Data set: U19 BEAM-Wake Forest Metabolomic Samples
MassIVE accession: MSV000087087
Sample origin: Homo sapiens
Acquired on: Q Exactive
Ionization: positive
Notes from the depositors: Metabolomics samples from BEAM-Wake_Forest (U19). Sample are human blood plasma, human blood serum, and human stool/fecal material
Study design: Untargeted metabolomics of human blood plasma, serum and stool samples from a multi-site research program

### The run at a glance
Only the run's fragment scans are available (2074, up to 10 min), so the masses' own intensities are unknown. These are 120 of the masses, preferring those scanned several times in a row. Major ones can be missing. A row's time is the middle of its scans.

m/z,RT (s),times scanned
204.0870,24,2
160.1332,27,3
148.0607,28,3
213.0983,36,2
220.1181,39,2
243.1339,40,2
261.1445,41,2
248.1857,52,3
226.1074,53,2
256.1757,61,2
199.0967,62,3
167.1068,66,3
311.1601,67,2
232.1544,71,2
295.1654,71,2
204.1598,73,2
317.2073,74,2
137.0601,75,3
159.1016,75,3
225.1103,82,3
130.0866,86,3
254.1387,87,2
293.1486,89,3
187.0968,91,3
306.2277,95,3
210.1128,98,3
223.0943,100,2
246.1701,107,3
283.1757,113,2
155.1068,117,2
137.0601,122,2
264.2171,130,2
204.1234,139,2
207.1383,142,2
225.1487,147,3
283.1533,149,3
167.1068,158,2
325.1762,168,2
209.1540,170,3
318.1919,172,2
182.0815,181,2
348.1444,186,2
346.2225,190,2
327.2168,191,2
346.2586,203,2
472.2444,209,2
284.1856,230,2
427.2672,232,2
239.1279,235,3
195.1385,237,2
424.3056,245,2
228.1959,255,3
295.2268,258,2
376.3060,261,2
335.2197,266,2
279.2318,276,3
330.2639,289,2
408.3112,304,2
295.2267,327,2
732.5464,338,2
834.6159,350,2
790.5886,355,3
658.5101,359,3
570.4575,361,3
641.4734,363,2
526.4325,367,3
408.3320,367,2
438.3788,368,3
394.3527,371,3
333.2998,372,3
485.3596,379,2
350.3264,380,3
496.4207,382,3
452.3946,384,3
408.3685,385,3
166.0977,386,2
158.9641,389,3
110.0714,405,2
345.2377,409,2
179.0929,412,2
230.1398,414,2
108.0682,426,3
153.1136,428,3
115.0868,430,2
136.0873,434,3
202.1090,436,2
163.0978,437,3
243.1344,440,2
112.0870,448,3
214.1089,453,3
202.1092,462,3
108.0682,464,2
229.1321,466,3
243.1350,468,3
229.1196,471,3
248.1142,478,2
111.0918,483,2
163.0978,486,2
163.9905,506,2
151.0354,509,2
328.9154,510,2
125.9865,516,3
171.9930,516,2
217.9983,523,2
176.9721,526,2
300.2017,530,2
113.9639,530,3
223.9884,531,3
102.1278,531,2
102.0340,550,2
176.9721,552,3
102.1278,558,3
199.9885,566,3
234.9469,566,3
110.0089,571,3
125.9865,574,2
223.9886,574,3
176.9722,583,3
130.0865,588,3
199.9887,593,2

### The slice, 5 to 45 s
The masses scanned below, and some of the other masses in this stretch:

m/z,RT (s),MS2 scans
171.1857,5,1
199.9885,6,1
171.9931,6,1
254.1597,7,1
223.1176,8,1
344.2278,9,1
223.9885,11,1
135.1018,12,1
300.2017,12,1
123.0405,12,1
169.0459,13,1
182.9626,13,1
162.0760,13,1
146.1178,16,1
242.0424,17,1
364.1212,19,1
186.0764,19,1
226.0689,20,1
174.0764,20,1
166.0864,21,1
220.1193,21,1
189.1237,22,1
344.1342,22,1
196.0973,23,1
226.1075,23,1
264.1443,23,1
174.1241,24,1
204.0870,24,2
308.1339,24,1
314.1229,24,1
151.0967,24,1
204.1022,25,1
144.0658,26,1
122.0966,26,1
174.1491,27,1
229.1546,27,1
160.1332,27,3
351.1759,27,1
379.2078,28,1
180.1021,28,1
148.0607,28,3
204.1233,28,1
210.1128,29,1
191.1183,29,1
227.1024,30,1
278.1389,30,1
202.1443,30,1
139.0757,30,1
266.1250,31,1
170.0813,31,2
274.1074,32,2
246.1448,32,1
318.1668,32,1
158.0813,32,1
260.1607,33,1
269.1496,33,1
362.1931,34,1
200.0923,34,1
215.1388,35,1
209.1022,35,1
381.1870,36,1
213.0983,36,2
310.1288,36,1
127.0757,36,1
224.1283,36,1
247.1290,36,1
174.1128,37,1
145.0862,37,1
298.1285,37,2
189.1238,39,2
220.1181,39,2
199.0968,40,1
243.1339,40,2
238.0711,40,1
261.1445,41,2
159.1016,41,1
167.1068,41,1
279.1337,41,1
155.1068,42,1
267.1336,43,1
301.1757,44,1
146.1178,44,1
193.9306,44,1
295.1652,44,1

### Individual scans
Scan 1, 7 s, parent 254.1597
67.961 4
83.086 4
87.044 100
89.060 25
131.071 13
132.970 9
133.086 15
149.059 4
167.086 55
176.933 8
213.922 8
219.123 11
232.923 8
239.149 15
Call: Likely formula C10H20O6 ([M+NH4]+, ion C10H24NO6+). Estimated probability 0.98.
Assigned peaks: m/z 219.123 C10H19O5+ (H2O + NH3 lost); m/z 133.086 C6H13O3+ (C4H11NO3 lost); m/z 131.071 C6H11O3+; m/z 89.060 C4H9O2+ (C6H15NO4 lost); m/z 87.044 C4H7O2+; m/z 83.086 C6H11+

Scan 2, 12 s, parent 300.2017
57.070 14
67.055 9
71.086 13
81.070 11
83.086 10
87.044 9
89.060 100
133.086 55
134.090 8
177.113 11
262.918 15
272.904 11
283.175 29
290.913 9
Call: Ion formula C12H30NO7+; adduct and structure open. Estimated probability 0.98.
Assigned peaks: m/z 283.175 C12H27O7+ (NH3 lost); m/z 133.086 C6H13O3+; m/z 89.060 C4H9O2+; m/z 87.044 C4H7O2+; m/z 83.086 C6H11+; m/z 81.070 C6H9+; m/z 71.086 C5H11+; m/z 67.055 C5H7+; m/z 57.070 C4H9+
Chance of each structure for C12H26O7 [M+NH4]+: Hexaethylene glycol, OCCOCCOCCOCCOCCOCCO (35%); COC(COCCOCCOCC(OC)OC)OC (5%); something else (60%)

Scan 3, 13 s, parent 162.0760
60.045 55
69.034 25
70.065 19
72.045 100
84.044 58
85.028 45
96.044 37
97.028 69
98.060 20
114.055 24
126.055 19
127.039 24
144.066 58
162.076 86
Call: Ion formula C6H12NO4+; adduct and structure open. Estimated probability 1.00.
Assigned peaks: m/z 162.076 C6H12NO4+ precursor; m/z 144.066 C6H10NO3+ (H2O lost); m/z 127.039 C6H7O3+ (H2O + NH3 lost); m/z 126.055 C6H8NO2+ (2 H2O lost); m/z 114.055 C5H8NO2+ (CH4O2 lost); m/z 98.060 C5H8NO+ (CH2O2 + H2O lost); m/z 97.028 C5H5O2+; m/z 96.044 C5H6NO+; m/z 85.028 C4H5O2+ (C2H7NO2 lost); m/z 84.044 C4H6NO+ (C2H6O3 lost); m/z 72.045 C3H6NO+ (C3H6O3 lost); m/z 70.065 C4H8N+ (C2H4O4 lost); m/z 69.034 C4H5O+ (C2H7NO3 lost); m/z 60.045 C2H6NO+ (C4H6O3 lost)

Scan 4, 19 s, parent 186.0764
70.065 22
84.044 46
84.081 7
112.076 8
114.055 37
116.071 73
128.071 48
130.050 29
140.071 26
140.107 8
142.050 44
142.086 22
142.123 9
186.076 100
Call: Ion formula C8H12NO4+; adduct and structure open. Estimated probability 0.91. Likely class: Carboxylic acids and derivatives.
Assigned peaks: m/z 186.076 C8H12NO4+ precursor; m/z 142.086 C7H12NO2+ (CO2 lost); m/z 142.050 C6H8NO3+ (C2H4O lost); m/z 140.071 C7H10NO2+ (CH2O2 lost); m/z 130.050 C5H8NO3+ (C3H4O lost); m/z 128.071 C6H10NO2+ (C2H2O2 lost); m/z 116.071 C5H10NO2+ (C3H2O2 lost); m/z 114.055 C5H8NO2+ (C3H4O2 lost); m/z 112.076 C6H10NO+ (C2H2O3 lost); m/z 84.081 C5H10N+ (C3H2O4 lost); m/z 84.044 C4H6NO+ (C4H6O3 lost); m/z 70.065 C4H8N+ (C4H4O4 lost)

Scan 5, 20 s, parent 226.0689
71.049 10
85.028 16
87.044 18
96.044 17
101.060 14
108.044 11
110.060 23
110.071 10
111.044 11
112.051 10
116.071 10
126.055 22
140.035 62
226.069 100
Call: Likely formula C8H13NO5 ([M+Na]+, ion C8H13NNaO5+). This ion alone may not settle the call. Estimated probability 0.82.
Assigned peaks: m/z 226.069 C8H13NNaO5+ precursor; m/z 140.035 C6H6NO3+; m/z 126.055 C6H8NO2+ (C2H5NaO3 lost); m/z 116.071 C5H10NO2+ (C3H3NaO3 lost); m/z 111.044 C6H7O2+ (C2H6NNaO3 lost); m/z 110.060 C6H8NO+ (C2H5NaO4 lost); m/z 108.044 C6H6NO+; m/z 101.060 C5H9O2+ (C3H4NNaO3 lost); m/z 96.044 C5H6NO+ (C3H7NaO4 lost); m/z 87.044 C4H7O2+ (C4H6NNaO3 lost); m/z 85.028 C4H5O2+ (C4H8NNaO3 lost); m/z 71.049 C4H7O+ (C4H6NNaO4 lost)

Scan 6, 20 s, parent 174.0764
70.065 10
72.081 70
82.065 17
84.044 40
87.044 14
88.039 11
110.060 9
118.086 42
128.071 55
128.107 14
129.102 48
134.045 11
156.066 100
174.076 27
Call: Likely formula C7H11NO4 ([M+H]+, ion C7H12NO4+). Estimated probability 0.80.
Assigned peaks: m/z 174.076 C7H12NO4+ precursor; m/z 156.066 C7H10NO3+ (H2O lost); m/z 134.045 C4H8NO4+ (C3H4 lost); m/z 128.071 C6H10NO2+ (CH2O2 lost); m/z 118.086 C5H12NO2+ (C2O2 lost); m/z 110.060 C6H8NO+ (CH2O2 + H2O lost); m/z 88.039 C3H6NO2+ (C4H6O2 lost); m/z 87.044 C4H7O2+ (C3H5NO2 lost); m/z 84.044 C4H6NO+ (C3H6O3 lost); m/z 82.065 C5H8N+ (C2H4O4 lost); m/z 72.081 C4H10N+ (C3H2O4 lost); m/z 70.065 C4H8N+ (C3H4O4 lost)

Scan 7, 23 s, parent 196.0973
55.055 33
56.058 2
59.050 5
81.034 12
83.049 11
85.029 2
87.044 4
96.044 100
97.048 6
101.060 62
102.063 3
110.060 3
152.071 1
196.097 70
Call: Ion formula C10H14NO3+; adduct and structure open. Estimated probability 0.99.
Assigned peaks: m/z 196.097 C10H14NO3+ precursor; m/z 101.060 C5H9O2+ (C5H5NO lost); m/z 96.044 C5H6NO+ (C5H8O2 lost); m/z 83.049 C5H7O+ (C5H7NO2 lost); m/z 81.034 C5H5O+ (C5H9NO2 lost); m/z 59.050 C3H7O+ (C7H7NO2 lost); m/z 55.055 C4H7+ (C6H7NO3 lost)
Chance of each structure for C10H13NO3 [M+H]+: 5-(4-oxo-1-pyridinyl)pentanoic acid, O=C(O)CCCCn1ccc(=O)cc1 (14%); O=C([O-])CCCC[n+]1cccc(O)c1 (in silico) (3%); something else (83%)

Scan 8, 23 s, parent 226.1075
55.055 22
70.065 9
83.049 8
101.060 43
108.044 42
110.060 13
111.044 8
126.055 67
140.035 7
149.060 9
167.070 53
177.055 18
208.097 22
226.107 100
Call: Ion formula C11H16NO4+; adduct and structure open. Estimated probability 0.99.
Assigned peaks: m/z 226.107 C11H16NO4+ precursor; m/z 208.097 C11H14NO3+ (H2O lost); m/z 177.055 C10H9O3+; m/z 167.070 C9H11O3+ (C2H5NO lost); m/z 149.060 C9H9O2+ (C2H7NO2 lost); m/z 140.035 C6H6NO3+ (C5H10O lost); m/z 126.055 C6H8NO2+ (C5H8O2 lost); m/z 111.044 C6H7O2+ (C5H9NO2 lost); m/z 110.060 C6H8NO+ (C5H8O3 lost); m/z 108.044 C6H6NO+ (C5H10O3 lost); m/z 101.060 C5H9O2+ (C6H7NO2 lost); m/z 83.049 C5H7O+ (C6H9NO3 lost); m/z 70.065 C4H8N+ (C7H8O4 lost); m/z 55.055 C4H7+ (C7H9NO4 lost)

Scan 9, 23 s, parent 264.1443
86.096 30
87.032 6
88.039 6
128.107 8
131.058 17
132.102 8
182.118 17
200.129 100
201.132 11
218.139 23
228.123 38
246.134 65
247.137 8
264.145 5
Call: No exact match. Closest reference: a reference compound, CC(C)(C)C(N)C(=O)OCC(=O)C(O)C(O)C(O)CO ([M+H]+ 294.1547), shifted by -30.0106 (-CH2O). Likely C11H21NO6, observed as [M+H]+. Treat the relationship as a lead only.
Assigned peaks: m/z 264.145 C11H22NO6+ precursor; m/z 246.134 C11H20NO5+ (H2O lost); m/z 228.123 C11H18NO4+ (2 H2O lost); m/z 218.139 C10H20NO4+ (CH2O2 lost); m/z 200.129 C10H18NO3+ (CH2O2 + H2O lost); m/z 182.118 C10H16NO2+; m/z 132.102 C6H14NO2+ (C5H8O4 lost); m/z 128.107 C7H14NO+ (C4H8O5 lost); m/z 86.096 C5H12N+ (C6H10O6 lost)

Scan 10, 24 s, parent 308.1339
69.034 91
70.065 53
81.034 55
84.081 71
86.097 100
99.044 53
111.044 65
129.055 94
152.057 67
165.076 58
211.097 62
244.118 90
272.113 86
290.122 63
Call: Ion formula C12H22NO8+; adduct and structure open. Estimated probability 1.00.
Assigned peaks: m/z 272.113 C12H18NO6+ (2 H2O lost); m/z 244.118 C11H18NO5+ (CH2O2 + H2O lost); m/z 211.097 C11H15O4+; m/z 165.076 C6H13O5+ (C6H9NO3 lost); m/z 129.055 C6H9O3+ (C6H13NO5 lost); m/z 111.044 C6H7O2+ (C6H15NO6 lost); m/z 99.044 C5H7O2+; m/z 86.097 C5H12N+; m/z 84.081 C5H10N+; m/z 81.034 C5H5O+; m/z 70.065 C4H8N+; m/z 69.034 C4H5O+

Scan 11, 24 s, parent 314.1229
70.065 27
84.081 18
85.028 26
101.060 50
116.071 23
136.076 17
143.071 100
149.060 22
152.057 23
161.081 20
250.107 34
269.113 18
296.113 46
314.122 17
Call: Likely formula C14H19NO7 ([M+H]+, ion C14H20NO7+). Estimated probability 0.96.
Assigned peaks: m/z 314.122 C14H20NO7+ precursor; m/z 296.113 C14H18NO6+ (H2O lost); m/z 250.107 C13H16NO4+ (CH2O2 + H2O lost); m/z 161.081 C7H13O4+ (C7H7NO3 lost); m/z 149.060 C9H9O2+ (C5H11NO5 lost); m/z 143.071 C7H11O3+ (C7H9NO4 lost); m/z 136.076 C8H10NO+ (C6H10O6 lost); m/z 116.071 C5H10NO2+ (C9H10O5 lost); m/z 101.060 C5H9O2+; m/z 85.028 C4H5O2+; m/z 84.081 C5H10N+; m/z 70.065 C4H8N+

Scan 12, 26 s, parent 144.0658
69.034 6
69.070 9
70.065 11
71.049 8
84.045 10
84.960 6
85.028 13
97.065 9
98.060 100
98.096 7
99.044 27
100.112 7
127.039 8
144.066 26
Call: Ion formula C6H10NO3+; adduct and structure open. Estimated probability 0.99.
Assigned peaks: m/z 144.066 C6H10NO3+ precursor; m/z 127.039 C6H7O3+ (NH3 lost); m/z 99.044 C5H7O2+ (CH3NO lost); m/z 98.060 C5H8NO+ (CH2O2 lost); m/z 85.028 C4H5O2+ (C2H5NO lost); m/z 84.045 C4H6NO+ (C2H4O2 lost); m/z 71.049 C4H7O+ (C2H3NO2 lost); m/z 70.065 C4H8N+ (C2H2O3 lost); m/z 69.070 C5H9+ (CHNO3 lost); m/z 69.034 C4H5O+ (C2H5NO2 lost)

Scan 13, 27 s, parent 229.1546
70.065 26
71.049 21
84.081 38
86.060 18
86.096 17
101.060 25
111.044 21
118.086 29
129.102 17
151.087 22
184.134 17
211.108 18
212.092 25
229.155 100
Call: Likely formula C11H20N2O3 ([M+H]+, ion C11H21N2O3+). Estimated probability 0.80.
Assigned peaks: m/z 229.155 C11H21N2O3+ precursor; m/z 184.134 C10H18NO2+ (CH3NO lost); m/z 151.087 C8H11N2O+; m/z 129.102 C6H13N2O+ (C5H8O2 lost); m/z 118.086 C5H12NO2+ (C6H9NO lost); m/z 111.044 C6H7O2+ (C5H14N2O lost); m/z 101.060 C5H9O2+ (C6H12N2O lost); m/z 86.096 C5H12N+ (C6H9NO3 lost); m/z 86.060 C4H8NO+ (C7H13NO2 lost); m/z 84.081 C5H10N+ (C6H11NO3 lost); m/z 71.049 C4H7O+ (C7H14N2O2 lost); m/z 70.065 C4H8N+ (C7H13NO3 lost)

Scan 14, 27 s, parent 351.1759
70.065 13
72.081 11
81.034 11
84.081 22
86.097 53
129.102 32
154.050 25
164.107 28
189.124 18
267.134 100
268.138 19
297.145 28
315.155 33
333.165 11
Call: Likely formula C14H26N2O8 ([M+H]+, ion C14H27N2O8+). Estimated probability 0.97. Likely class: Carboxylic acids and derivatives.
Assigned peaks: m/z 315.155 C14H23N2O6+ (2 H2O lost); m/z 297.145 C14H21N2O5+ (3 H2O lost); m/z 267.134 C13H19N2O4+; m/z 189.124 C8H17N2O3+ (C6H10O5 lost); m/z 164.107 C10H14NO+; m/z 154.050 C7H8NO3+; m/z 129.102 C6H13N2O+; m/z 86.097 C5H12N+; m/z 84.081 C5H10N+; m/z 81.034 C5H5O+; m/z 72.081 C4H10N+; m/z 70.065 C4H8N+
Chance of each structure for C14H26N2O8 [M+H]+: CC(C)CC(NCC(=O)C(O)C(O)C(O)CO)C(=O)NCC(=O)O (in silico) (10%); CC(C)CC(NC(C=O)C(O)C(O)C(O)CO)C(=O)NCC(=O)O (in silico) (3%); something else (87%)

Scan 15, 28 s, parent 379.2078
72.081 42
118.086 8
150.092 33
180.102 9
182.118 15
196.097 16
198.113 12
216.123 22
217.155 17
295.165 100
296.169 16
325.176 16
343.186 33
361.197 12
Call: Likely formula C16H30N2O8 ([M+H]+, ion C16H31N2O8+). Estimated probability 0.99. Likely class: Carboxylic acids and derivatives.
Assigned peaks: m/z 361.197 C16H29N2O7+ (H2O lost); m/z 343.186 C16H27N2O6+ (2 H2O lost); m/z 325.176 C16H25N2O5+ (3 H2O lost); m/z 295.165 C15H23N2O4+; m/z 217.155 C10H21N2O3+ (C6H10O5 lost); m/z 216.123 C10H18NO4+ (C6H13NO4 lost); m/z 198.113 C10H16NO3+ (C6H15NO5 lost); m/z 196.097 C10H14NO3+; m/z 182.118 C10H16NO2+ (C6H15NO6 lost); m/z 180.102 C10H14NO2+; m/z 150.092 C9H12NO+; m/z 118.086 C5H12NO2+; m/z 72.081 C4H10N+
Chance of each structure for C16H30N2O8 [M+H]+: CC(C)C(NC(=O)C(NCC(=O)C(O)C(O)C(O)CO)C(C)C)C(=O)O (in silico) (12%); CC(C)C(NC(=O)C(NCC1(O)OC(CO)C(O)C1O)C(C)C)C(=O)O (in silico) (4%); something else (84%)

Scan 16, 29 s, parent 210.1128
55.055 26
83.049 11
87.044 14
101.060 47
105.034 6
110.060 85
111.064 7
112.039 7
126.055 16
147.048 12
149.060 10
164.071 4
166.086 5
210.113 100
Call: Ion formula C11H16NO3+; adduct and structure open. Estimated probability 0.99.
Assigned peaks: m/z 210.113 C11H16NO3+ precursor; m/z 166.086 C9H12NO2+ (C2H4O lost); m/z 164.071 C9H10NO2+ (C2H6O lost); m/z 149.060 C9H9O2+ (C2H7NO lost); m/z 126.055 C6H8NO2+ (C5H8O lost); m/z 112.039 C5H6NO2+ (C6H10O lost); m/z 110.060 C6H8NO+ (C5H8O2 lost); m/z 105.034 C7H5O+ (C4H11NO2 lost); m/z 101.060 C5H9O2+ (C6H7NO lost); m/z 87.044 C4H7O2+ (C7H9NO lost); m/z 83.049 C5H7O+ (C6H9NO2 lost); m/z 55.055 C4H7+ (C7H9NO3 lost)
Chance of each structure for C11H15NO3 [M+H]+: 5-(4-methyl-2-oxo-1-pyridinyl)pentanoic acid, Cc1ccn(CCCCC(=O)O)c(=O)c1 (6%); 5-(3-methyl-2-oxo-1-pyridinyl)pentanoic acid, Cc1cccn(CCCCC(=O)O)c1=O (4%); something else (90%)

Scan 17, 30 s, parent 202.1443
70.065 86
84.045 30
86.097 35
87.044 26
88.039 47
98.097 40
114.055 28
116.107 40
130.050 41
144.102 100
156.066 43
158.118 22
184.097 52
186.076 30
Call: Ion formula probably C10H20NO3+. Estimated probability 0.59.
Assigned peaks: m/z 158.118 C8H16NO2+ (C2H4O lost); m/z 144.102 C7H14NO2+ (C3H6O lost); m/z 130.050 C5H8NO3+ (C5H12 lost); m/z 116.107 C6H14NO+ (C4H6O2 lost); m/z 114.055 C5H8NO2+ (C5H12O lost); m/z 98.097 C6H12N+ (C4H8O3 lost); m/z 88.039 C3H6NO2+ (C7H14O lost); m/z 87.044 C4H7O2+ (C6H13NO lost); m/z 86.097 C5H12N+ (C5H8O3 lost); m/z 84.045 C4H6NO+ (C6H14O2 lost); m/z 70.065 C4H8N+ (C6H12O3 lost)

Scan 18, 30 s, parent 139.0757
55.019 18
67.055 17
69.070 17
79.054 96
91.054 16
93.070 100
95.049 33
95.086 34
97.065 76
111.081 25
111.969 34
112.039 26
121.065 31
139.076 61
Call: Ion formula C8H11O2+; adduct and structure open. Estimated probability 1.00.
Assigned peaks: m/z 139.076 C8H11O2+ precursor; m/z 121.065 C8H9O+ (H2O lost); m/z 111.081 C7H11O+ (CO lost); m/z 97.065 C6H9O+ (C2H2O lost); m/z 95.086 C7H11+ (CO2 lost); m/z 95.049 C6H7O+ (C2H4O lost); m/z 93.070 C7H9+ (CH2O2 lost); m/z 91.054 C7H7+ (CH4O2 lost); m/z 79.054 C6H7+ (C2H4O2 lost); m/z 69.070 C5H9+ (C3H2O2 lost); m/z 67.055 C5H7+ (C3H4O2 lost); m/z 55.019 C3H3O+ (C5H8O lost)

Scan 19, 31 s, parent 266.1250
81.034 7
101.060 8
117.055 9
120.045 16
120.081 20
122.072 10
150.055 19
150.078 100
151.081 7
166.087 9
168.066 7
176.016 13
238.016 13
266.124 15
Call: Likely formula C11H15N5O3 ([M+H]+, ion C11H16N5O3+). Estimated probability 0.95.
Assigned peaks: m/z 266.124 C11H16N5O3+ precursor; m/z 168.066 C8H10NO3+ (C3H6N4 lost); m/z 166.087 C9H12NO2+ (C2H4N4O lost); m/z 150.078 C6H8N5+ (C5H8O3 lost); m/z 150.055 C8H8NO2+ (C3H8N4O lost); m/z 122.072 C6H8N3+ (C5H8N2O3 lost); m/z 120.081 C8H10N+ (C3H6N4O3 lost); m/z 120.045 C7H6NO+ (C4H10N4O2 lost); m/z 117.055 C5H9O3+ (C6H7N5 lost); m/z 101.060 C5H9O2+ (C6H7N5O lost); m/z 81.034 C5H5O+ (C6H11N5O2 lost)
Chance of each structure for C11H15N5O3 [M+H]+: N6-Methyl-deoxyadenosine, CNc1ncnc2c1ncn2C1CC(O)C(CO)O1 (14%); something else (86%)

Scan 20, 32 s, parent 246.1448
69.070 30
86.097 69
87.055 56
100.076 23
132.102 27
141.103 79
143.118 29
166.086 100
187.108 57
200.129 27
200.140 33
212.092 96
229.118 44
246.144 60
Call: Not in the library, but it fragments like aspartylleucine (CC(C)CC(NC(=O)C(N)CC(=O)O)C(=O)O) offset by -0.9840 = +HN -O. Formula C10H19N3O4, [M+H]+. Treat the relationship as a lead only.
Assigned peaks: m/z 246.144 C10H20N3O4+ precursor; m/z 229.118 C10H17N2O4+ (NH3 lost); m/z 200.140 C9H18N3O2+ (CH2O2 lost); m/z 187.108 C8H15N2O3+ (C2H5NO lost); m/z 166.086 C9H12NO2+; m/z 143.118 C7H15N2O+ (C3H5NO3 lost); m/z 141.103 C7H13N2O+ (C3H7NO3 lost); m/z 132.102 C6H14NO2+ (C4H6N2O2 lost); m/z 87.055 C3H7N2O+ (C7H13NO3 lost); m/z 86.097 C5H12N+ (C5H8N2O4 lost); m/z 69.070 C5H9+ (C5H11N3O4 lost)

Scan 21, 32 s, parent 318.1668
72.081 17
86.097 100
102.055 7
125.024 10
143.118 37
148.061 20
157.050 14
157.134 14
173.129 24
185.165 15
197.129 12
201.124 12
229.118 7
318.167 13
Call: Likely formula C13H23N3O6 ([M+H]+, ion C13H24N3O6+). Estimated probability 0.98. Likely class: Polypeptides.
Assigned peaks: m/z 318.167 C13H24N3O6+ precursor; m/z 229.118 C10H17N2O4+ (C3H7NO2 lost); m/z 201.124 C9H17N2O3+ (C4H7NO3 lost); m/z 197.129 C10H17N2O2+ (C3H7NO4 lost); m/z 185.165 C10H21N2O+ (C3H3NO5 lost); m/z 173.129 C8H17N2O2+ (C5H7NO4 lost); m/z 157.134 C8H17N2O+ (C5H7NO5 lost); m/z 157.050 C7H9O4+ (C6H15N3O2 lost); m/z 148.061 C5H10NO4+ (C8H14N2O2 lost); m/z 143.118 C7H15N2O+ (C6H9NO5 lost); m/z 125.024 C6H5O3+ (C7H19N3O3 lost); m/z 102.055 C4H8NO2+; m/z 86.097 C5H12N+; m/z 72.081 C4H10N+

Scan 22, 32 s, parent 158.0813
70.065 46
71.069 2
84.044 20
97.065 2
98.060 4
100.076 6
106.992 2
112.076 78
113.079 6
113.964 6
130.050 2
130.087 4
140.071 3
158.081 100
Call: Ion formula C7H12NO3+; adduct and structure open. Estimated probability 1.00.
Assigned peaks: m/z 158.081 C7H12NO3+ precursor; m/z 130.087 C6H12NO2+ (CO lost); m/z 112.076 C6H10NO+ (CH2O2 lost); m/z 100.076 C5H10NO+ (C2H2O2 lost); m/z 98.060 C5H8NO+ (C2H4O2 lost); m/z 84.044 C4H6NO+ (C3H6O2 lost); m/z 70.065 C4H8N+ (C3H4O3 lost)

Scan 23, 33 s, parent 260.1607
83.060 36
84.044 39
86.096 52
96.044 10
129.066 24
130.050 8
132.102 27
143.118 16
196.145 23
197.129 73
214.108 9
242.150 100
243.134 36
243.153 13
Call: Likely formula C11H21N3O4 ([M+H]+, ion C11H22N3O4+). Estimated probability 0.99. Likely class: Carboxylic acids and derivatives.
Assigned peaks: m/z 243.134 C11H19N2O4+ (NH3 lost); m/z 242.150 C11H20N3O3+ (H2O lost); m/z 214.108 C10H16NO4+ (CH6N2 lost); m/z 197.129 C10H17N2O2+ (CH5NO2 lost); m/z 196.145 C10H18N3O+ (CH2O2 + H2O lost); m/z 143.118 C7H15N2O+ (C4H7NO3 lost); m/z 132.102 C6H14NO2+ (C5H8N2O2 lost); m/z 130.050 C5H8NO3+ (C6H14N2O lost); m/z 129.066 C5H9N2O2+ (C6H13NO2 lost); m/z 96.044 C5H6NO+ (C6H16N2O3 lost); m/z 86.096 C5H12N+ (C6H10N2O4 lost); m/z 84.044 C4H6NO+ (C7H16N2O3 lost); m/z 83.060 C4H7N2+ (C7H15NO4 lost)
Chance of each structure for C11H21N3O4 [M+H]+: Gln-Ile, CCC(C)C(NC(=O)C(N)CCC(N)=O)C(=O)O (10%); Gln-Leu, CC(C)CC(NC(=O)C(N)CCC(N)=O)C(=O)O (6%); something else (84%)

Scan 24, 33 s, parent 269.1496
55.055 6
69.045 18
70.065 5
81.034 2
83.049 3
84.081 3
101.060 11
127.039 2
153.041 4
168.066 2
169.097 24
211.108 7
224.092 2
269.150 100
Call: Ion formula probably C13H21N2O4+. Estimated probability 0.81.
Assigned peaks: m/z 269.150 C13H21N2O4+ precursor; m/z 224.092 C11H14NO4+ (C2H7N lost); m/z 211.108 C10H15N2O3+ (C3H6O lost); m/z 169.097 C8H13N2O2+ (C5H8O2 lost); m/z 168.066 C8H10NO3+ (C5H11NO lost); m/z 127.039 C6H7O3+ (C7H14N2O lost); m/z 101.060 C5H9O2+ (C8H12N2O2 lost); m/z 84.081 C5H10N+ (C8H11NO4 lost); m/z 83.049 C5H7O+ (C8H14N2O3 lost); m/z 81.034 C5H5O+ (C8H16N2O3 lost); m/z 70.065 C4H8N+ (C9H13NO4 lost); m/z 69.045 C3H5N2+; m/z 55.055 C4H7+

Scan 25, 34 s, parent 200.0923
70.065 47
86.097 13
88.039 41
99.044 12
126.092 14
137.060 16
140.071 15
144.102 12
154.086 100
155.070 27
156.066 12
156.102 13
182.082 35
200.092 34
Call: Ion formula C9H14NO4+; adduct and structure open. Estimated probability 0.99.
Assigned peaks: m/z 200.092 C9H14NO4+ precursor; m/z 182.082 C9H12NO3+ (H2O lost); m/z 156.102 C8H14NO2+ (CO2 lost); m/z 156.066 C7H10NO3+ (C2H4O lost); m/z 155.070 C8H11O3+ (CH3NO lost); m/z 154.086 C8H12NO2+ (CH2O2 lost); m/z 144.102 C7H14NO2+ (C2O2 lost); m/z 140.071 C7H10NO2+ (C2H4O2 lost); m/z 137.060 C8H9O2+ (CH5NO2 lost); m/z 126.092 C7H12NO+ (C2H2O3 lost); m/z 99.044 C5H7O2+ (C4H7NO2 lost); m/z 88.039 C3H6NO2+ (C6H8O2 lost); m/z 86.097 C5H12N+ (C4H2O4 lost); m/z 70.065 C4H8N+ (C5H6O4 lost)

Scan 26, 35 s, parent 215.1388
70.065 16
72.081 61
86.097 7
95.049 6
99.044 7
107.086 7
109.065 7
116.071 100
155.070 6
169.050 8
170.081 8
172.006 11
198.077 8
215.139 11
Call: Ion formula C10H19N2O3+; adduct and structure open. Estimated probability 1.00. Likely class: Carboxylic acids and derivatives.
Assigned peaks: m/z 215.139 C10H19N2O3+ precursor; m/z 170.081 C8H12NO3+ (C2H7N lost); m/z 155.070 C8H11O3+ (C2H8N2 lost); m/z 116.071 C5H10NO2+ (C5H9NO lost); m/z 109.065 C7H9O+ (C3H10N2O2 lost); m/z 107.086 C8H11+ (C2H8N2O3 lost); m/z 99.044 C5H7O2+ (C5H12N2O lost); m/z 95.049 C6H7O+ (C4H12N2O2 lost); m/z 86.097 C5H12N+ (C5H7NO3 lost); m/z 72.081 C4H10N+ (C6H9NO3 lost); m/z 70.065 C4H8N+ (C6H11NO3 lost)

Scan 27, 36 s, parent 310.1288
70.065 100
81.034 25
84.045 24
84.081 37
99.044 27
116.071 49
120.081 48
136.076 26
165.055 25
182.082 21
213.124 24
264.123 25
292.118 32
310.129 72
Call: Ion formula probably C15H20NO6+. Estimated probability 0.78.
Assigned peaks: m/z 310.129 C15H20NO6+ precursor; m/z 292.118 C15H18NO5+ (H2O lost); m/z 264.123 C14H18NO4+ (CH2O2 lost); m/z 182.082 C9H12NO3+ (C6H8O3 lost); m/z 165.055 C9H9O3+ (C6H11NO3 lost); m/z 136.076 C8H10NO+ (C7H10O5 lost); m/z 120.081 C8H10N+ (C7H10O6 lost); m/z 116.071 C5H10NO2+ (C10H10O4 lost); m/z 99.044 C5H7O2+; m/z 84.081 C5H10N+; m/z 84.045 C4H6NO+; m/z 81.034 C5H5O+; m/z 70.065 C4H8N+

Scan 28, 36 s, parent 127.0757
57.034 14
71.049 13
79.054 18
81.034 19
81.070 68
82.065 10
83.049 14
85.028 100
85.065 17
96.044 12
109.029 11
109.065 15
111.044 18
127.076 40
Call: Ion formula C7H11O2+; adduct and structure open. Estimated probability 1.00.
Assigned peaks: m/z 127.076 C7H11O2+ precursor; m/z 111.044 C6H7O2+ (CH4 lost); m/z 109.065 C7H9O+ (H2O lost); m/z 85.065 C5H9O+ (C2H2O lost); m/z 85.028 C4H5O2+ (C3H6 lost); m/z 83.049 C5H7O+ (C2H4O lost); m/z 81.070 C6H9+ (CH2O2 lost); m/z 81.034 C5H5O+ (C2H6O lost); m/z 79.054 C6H7+ (CH4O2 lost); m/z 71.049 C4H7O+ (C3H4O lost); m/z 57.034 C3H5O+ (C4H6O lost)

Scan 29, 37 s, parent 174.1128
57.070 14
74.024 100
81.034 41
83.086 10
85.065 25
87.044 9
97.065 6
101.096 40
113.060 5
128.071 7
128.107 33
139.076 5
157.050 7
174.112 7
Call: Likely formula C8H15NO3 ([M+H]+, ion C8H16NO3+). Estimated probability 0.98. Likely class: Carboxylic acids and derivatives.
Assigned peaks: m/z 174.112 C8H16NO3+ precursor; m/z 139.076 C8H11O2+ (H2O + NH3 lost); m/z 128.107 C7H14NO+ (CH2O2 lost); m/z 128.071 C6H10NO2+ (C2H6O lost); m/z 113.060 C6H9O2+ (C2H7NO lost); m/z 101.096 C6H13O+ (C2H3NO2 lost); m/z 97.065 C6H9O+ (C2H7NO2 lost); m/z 87.044 C4H7O2+ (C4H9NO lost); m/z 85.065 C5H9O+ (C3H7NO2 lost); m/z 83.086 C6H11+ (C2H5NO3 lost); m/z 81.034 C5H5O+; m/z 74.024 C2H4NO2+ (C6H12O lost); m/z 57.070 C4H9+ (C4H7NO3 lost)
Chance of each structure for C8H15NO3 [M+H]+: 2-amino-4-oxooctanoic acid, CCCCC(=O)CC(N)C(=O)O (13%); CC(C)CC(=O)CC(N)C(=O)O (in silico) (5%); something else (82%)

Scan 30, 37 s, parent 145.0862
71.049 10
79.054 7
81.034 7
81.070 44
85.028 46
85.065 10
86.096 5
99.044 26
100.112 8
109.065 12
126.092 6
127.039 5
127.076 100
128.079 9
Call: Likely formula C7H12O3 ([M+H]+, ion C7H13O3+). Estimated probability 0.96.
Assigned peaks: m/z 127.076 C7H11O2+ (H2O lost); m/z 109.065 C7H9O+ (2 H2O lost); m/z 99.044 C5H7O2+ (C2H6O lost); m/z 85.065 C5H9O+ (C2H4O2 lost); m/z 85.028 C4H5O2+ (C3H8O lost); m/z 81.070 C6H9+ (CH2O2 + H2O lost); m/z 81.034 C5H5O+; m/z 79.054 C6H7+; m/z 71.049 C4H7O+ (C3H6O2 lost)
Chance of each structure for C7H12O3 [M+H]+: 3-(oxolan-2-yl)propanoic acid, O=C(O)CCC1CCCO1 (6%); 5-(2-hydroxypropyl)oxolan-2-one, CC(O)CC1CCC(=O)O1 (4%); something else (90%)

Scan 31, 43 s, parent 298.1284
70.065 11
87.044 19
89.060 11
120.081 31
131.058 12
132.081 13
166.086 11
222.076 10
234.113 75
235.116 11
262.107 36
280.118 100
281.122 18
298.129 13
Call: Likely formula C14H19NO6 ([M+H]+, ion C14H20NO6+). Estimated probability 0.93. Likely class: Carboxylic acids and derivatives.
Assigned peaks: m/z 298.129 C14H20NO6+ precursor; m/z 280.118 C14H18NO5+ (H2O lost); m/z 262.107 C14H16NO4+ (2 H2O lost); m/z 234.113 C13H16NO3+ (CH2O2 + H2O lost); m/z 222.076 C11H12NO4+ (C3H8O2 lost); m/z 166.086 C9H12NO2+ (C5H8O4 lost); m/z 132.081 C9H10N+ (C5H10O6 lost); m/z 120.081 C8H10N+ (C6H10O6 lost); m/z 89.060 C4H9O2+; m/z 87.044 C4H7O2+; m/z 70.065 C4H8N+
Chance of each structure for C14H19NO6 [M+H]+: O=C(O)C(Cc1ccccc1)NCC1(O)OCC(O)C1O (24%); O=C(O)C(Cc1ccccc1)NCC(=O)C(O)C(O)CO (19%); something else (57%)

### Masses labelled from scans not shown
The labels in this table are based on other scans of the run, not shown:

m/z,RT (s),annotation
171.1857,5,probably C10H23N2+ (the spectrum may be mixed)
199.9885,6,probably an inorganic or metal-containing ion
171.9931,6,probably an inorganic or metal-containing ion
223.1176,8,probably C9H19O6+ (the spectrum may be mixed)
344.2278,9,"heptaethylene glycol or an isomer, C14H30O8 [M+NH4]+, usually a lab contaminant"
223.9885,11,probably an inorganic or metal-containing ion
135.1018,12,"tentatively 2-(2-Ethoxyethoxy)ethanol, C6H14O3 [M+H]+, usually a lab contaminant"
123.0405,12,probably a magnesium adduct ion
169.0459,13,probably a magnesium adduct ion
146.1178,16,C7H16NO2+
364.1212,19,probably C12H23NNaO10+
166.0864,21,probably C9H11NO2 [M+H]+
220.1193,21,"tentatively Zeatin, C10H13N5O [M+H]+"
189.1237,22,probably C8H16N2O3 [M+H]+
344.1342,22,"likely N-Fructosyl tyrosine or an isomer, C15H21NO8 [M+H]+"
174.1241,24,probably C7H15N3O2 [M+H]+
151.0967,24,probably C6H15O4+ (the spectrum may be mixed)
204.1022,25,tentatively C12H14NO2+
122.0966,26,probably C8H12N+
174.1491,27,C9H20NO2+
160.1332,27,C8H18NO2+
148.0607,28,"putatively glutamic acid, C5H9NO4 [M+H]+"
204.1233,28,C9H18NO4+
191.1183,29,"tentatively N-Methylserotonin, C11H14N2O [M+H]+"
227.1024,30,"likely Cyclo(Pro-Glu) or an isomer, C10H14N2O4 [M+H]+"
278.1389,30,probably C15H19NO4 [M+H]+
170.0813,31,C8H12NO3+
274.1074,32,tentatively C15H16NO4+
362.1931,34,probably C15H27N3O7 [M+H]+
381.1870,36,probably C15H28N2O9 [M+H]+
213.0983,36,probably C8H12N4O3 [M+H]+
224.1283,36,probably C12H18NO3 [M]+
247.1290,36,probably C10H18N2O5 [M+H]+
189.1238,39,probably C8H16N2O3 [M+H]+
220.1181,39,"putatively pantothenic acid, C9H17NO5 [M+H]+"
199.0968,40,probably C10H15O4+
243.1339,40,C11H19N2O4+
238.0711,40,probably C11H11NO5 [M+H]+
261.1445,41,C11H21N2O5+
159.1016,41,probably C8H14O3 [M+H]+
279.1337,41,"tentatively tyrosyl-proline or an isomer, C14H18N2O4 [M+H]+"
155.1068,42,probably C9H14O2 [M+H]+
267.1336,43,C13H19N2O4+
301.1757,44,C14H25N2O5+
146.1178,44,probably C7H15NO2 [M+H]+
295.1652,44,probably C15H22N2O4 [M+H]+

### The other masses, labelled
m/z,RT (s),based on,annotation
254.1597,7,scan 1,probably C10H20O6 [M+NH4]+
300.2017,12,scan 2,C12H30NO7+
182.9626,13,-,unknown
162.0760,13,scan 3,C6H12NO4+
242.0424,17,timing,probably [M+K]+ of the molecule that gives 226.0689 (C8H13NO5)
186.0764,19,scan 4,C8H12NO4+
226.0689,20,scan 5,probably C8H13NO5 [M+Na]+
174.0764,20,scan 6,probably C7H11NO4 [M+H]+
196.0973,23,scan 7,C10H14NO3+
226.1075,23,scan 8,C11H16NO4+
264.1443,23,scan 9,probably C11H21NO6 [M+H]+
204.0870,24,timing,probably [M+H]+ of the molecule that gives 226.0689 (C8H13NO5)
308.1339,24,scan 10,C12H22NO8+
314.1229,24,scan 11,probably C14H19NO7 [M+H]+
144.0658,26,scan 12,C6H10NO3+
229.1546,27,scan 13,probably C11H20N2O3 [M+H]+
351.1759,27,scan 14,probably C14H26N2O8 [M+H]+
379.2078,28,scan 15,probably C16H30N2O8 [M+H]+
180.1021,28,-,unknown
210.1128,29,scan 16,C11H16NO3+
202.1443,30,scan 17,tentatively C10H20NO3+
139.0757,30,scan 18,C8H11O2+
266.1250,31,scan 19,probably C11H15N5O3 [M+H]+
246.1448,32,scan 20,probably C10H19N3O4 [M+H]+
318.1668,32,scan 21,probably C13H23N3O6 [M+H]+
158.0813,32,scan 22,C7H12NO3+
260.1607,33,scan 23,probably C11H21N3O4 [M+H]+
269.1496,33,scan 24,tentatively C13H21N2O4+
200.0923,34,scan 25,C9H14NO4+
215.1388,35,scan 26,C10H19N2O3+
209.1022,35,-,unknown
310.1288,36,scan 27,tentatively C15H20NO6+
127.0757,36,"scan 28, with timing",probably [M+H-H2O]+ of the molecule that gives 145.0862 (C7H12O3)
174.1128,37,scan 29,probably C8H15NO3 [M+H]+
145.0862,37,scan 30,probably C7H12O3 [M+H]+
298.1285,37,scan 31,probably C14H19NO6 [M+H]+
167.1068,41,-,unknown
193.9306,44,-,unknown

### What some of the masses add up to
- At 20 s, 3 masses probably come from one molecule, C8H13NO5: 226.0689 [M+Na]+, 204.0870 [M+H]+ and 242.0424 [M+K]+.
- At 37 s, 2 masses probably come from one molecule, C7H12O3: 145.0862 [M+H]+ and 127.0757 [M+H-H2O]+.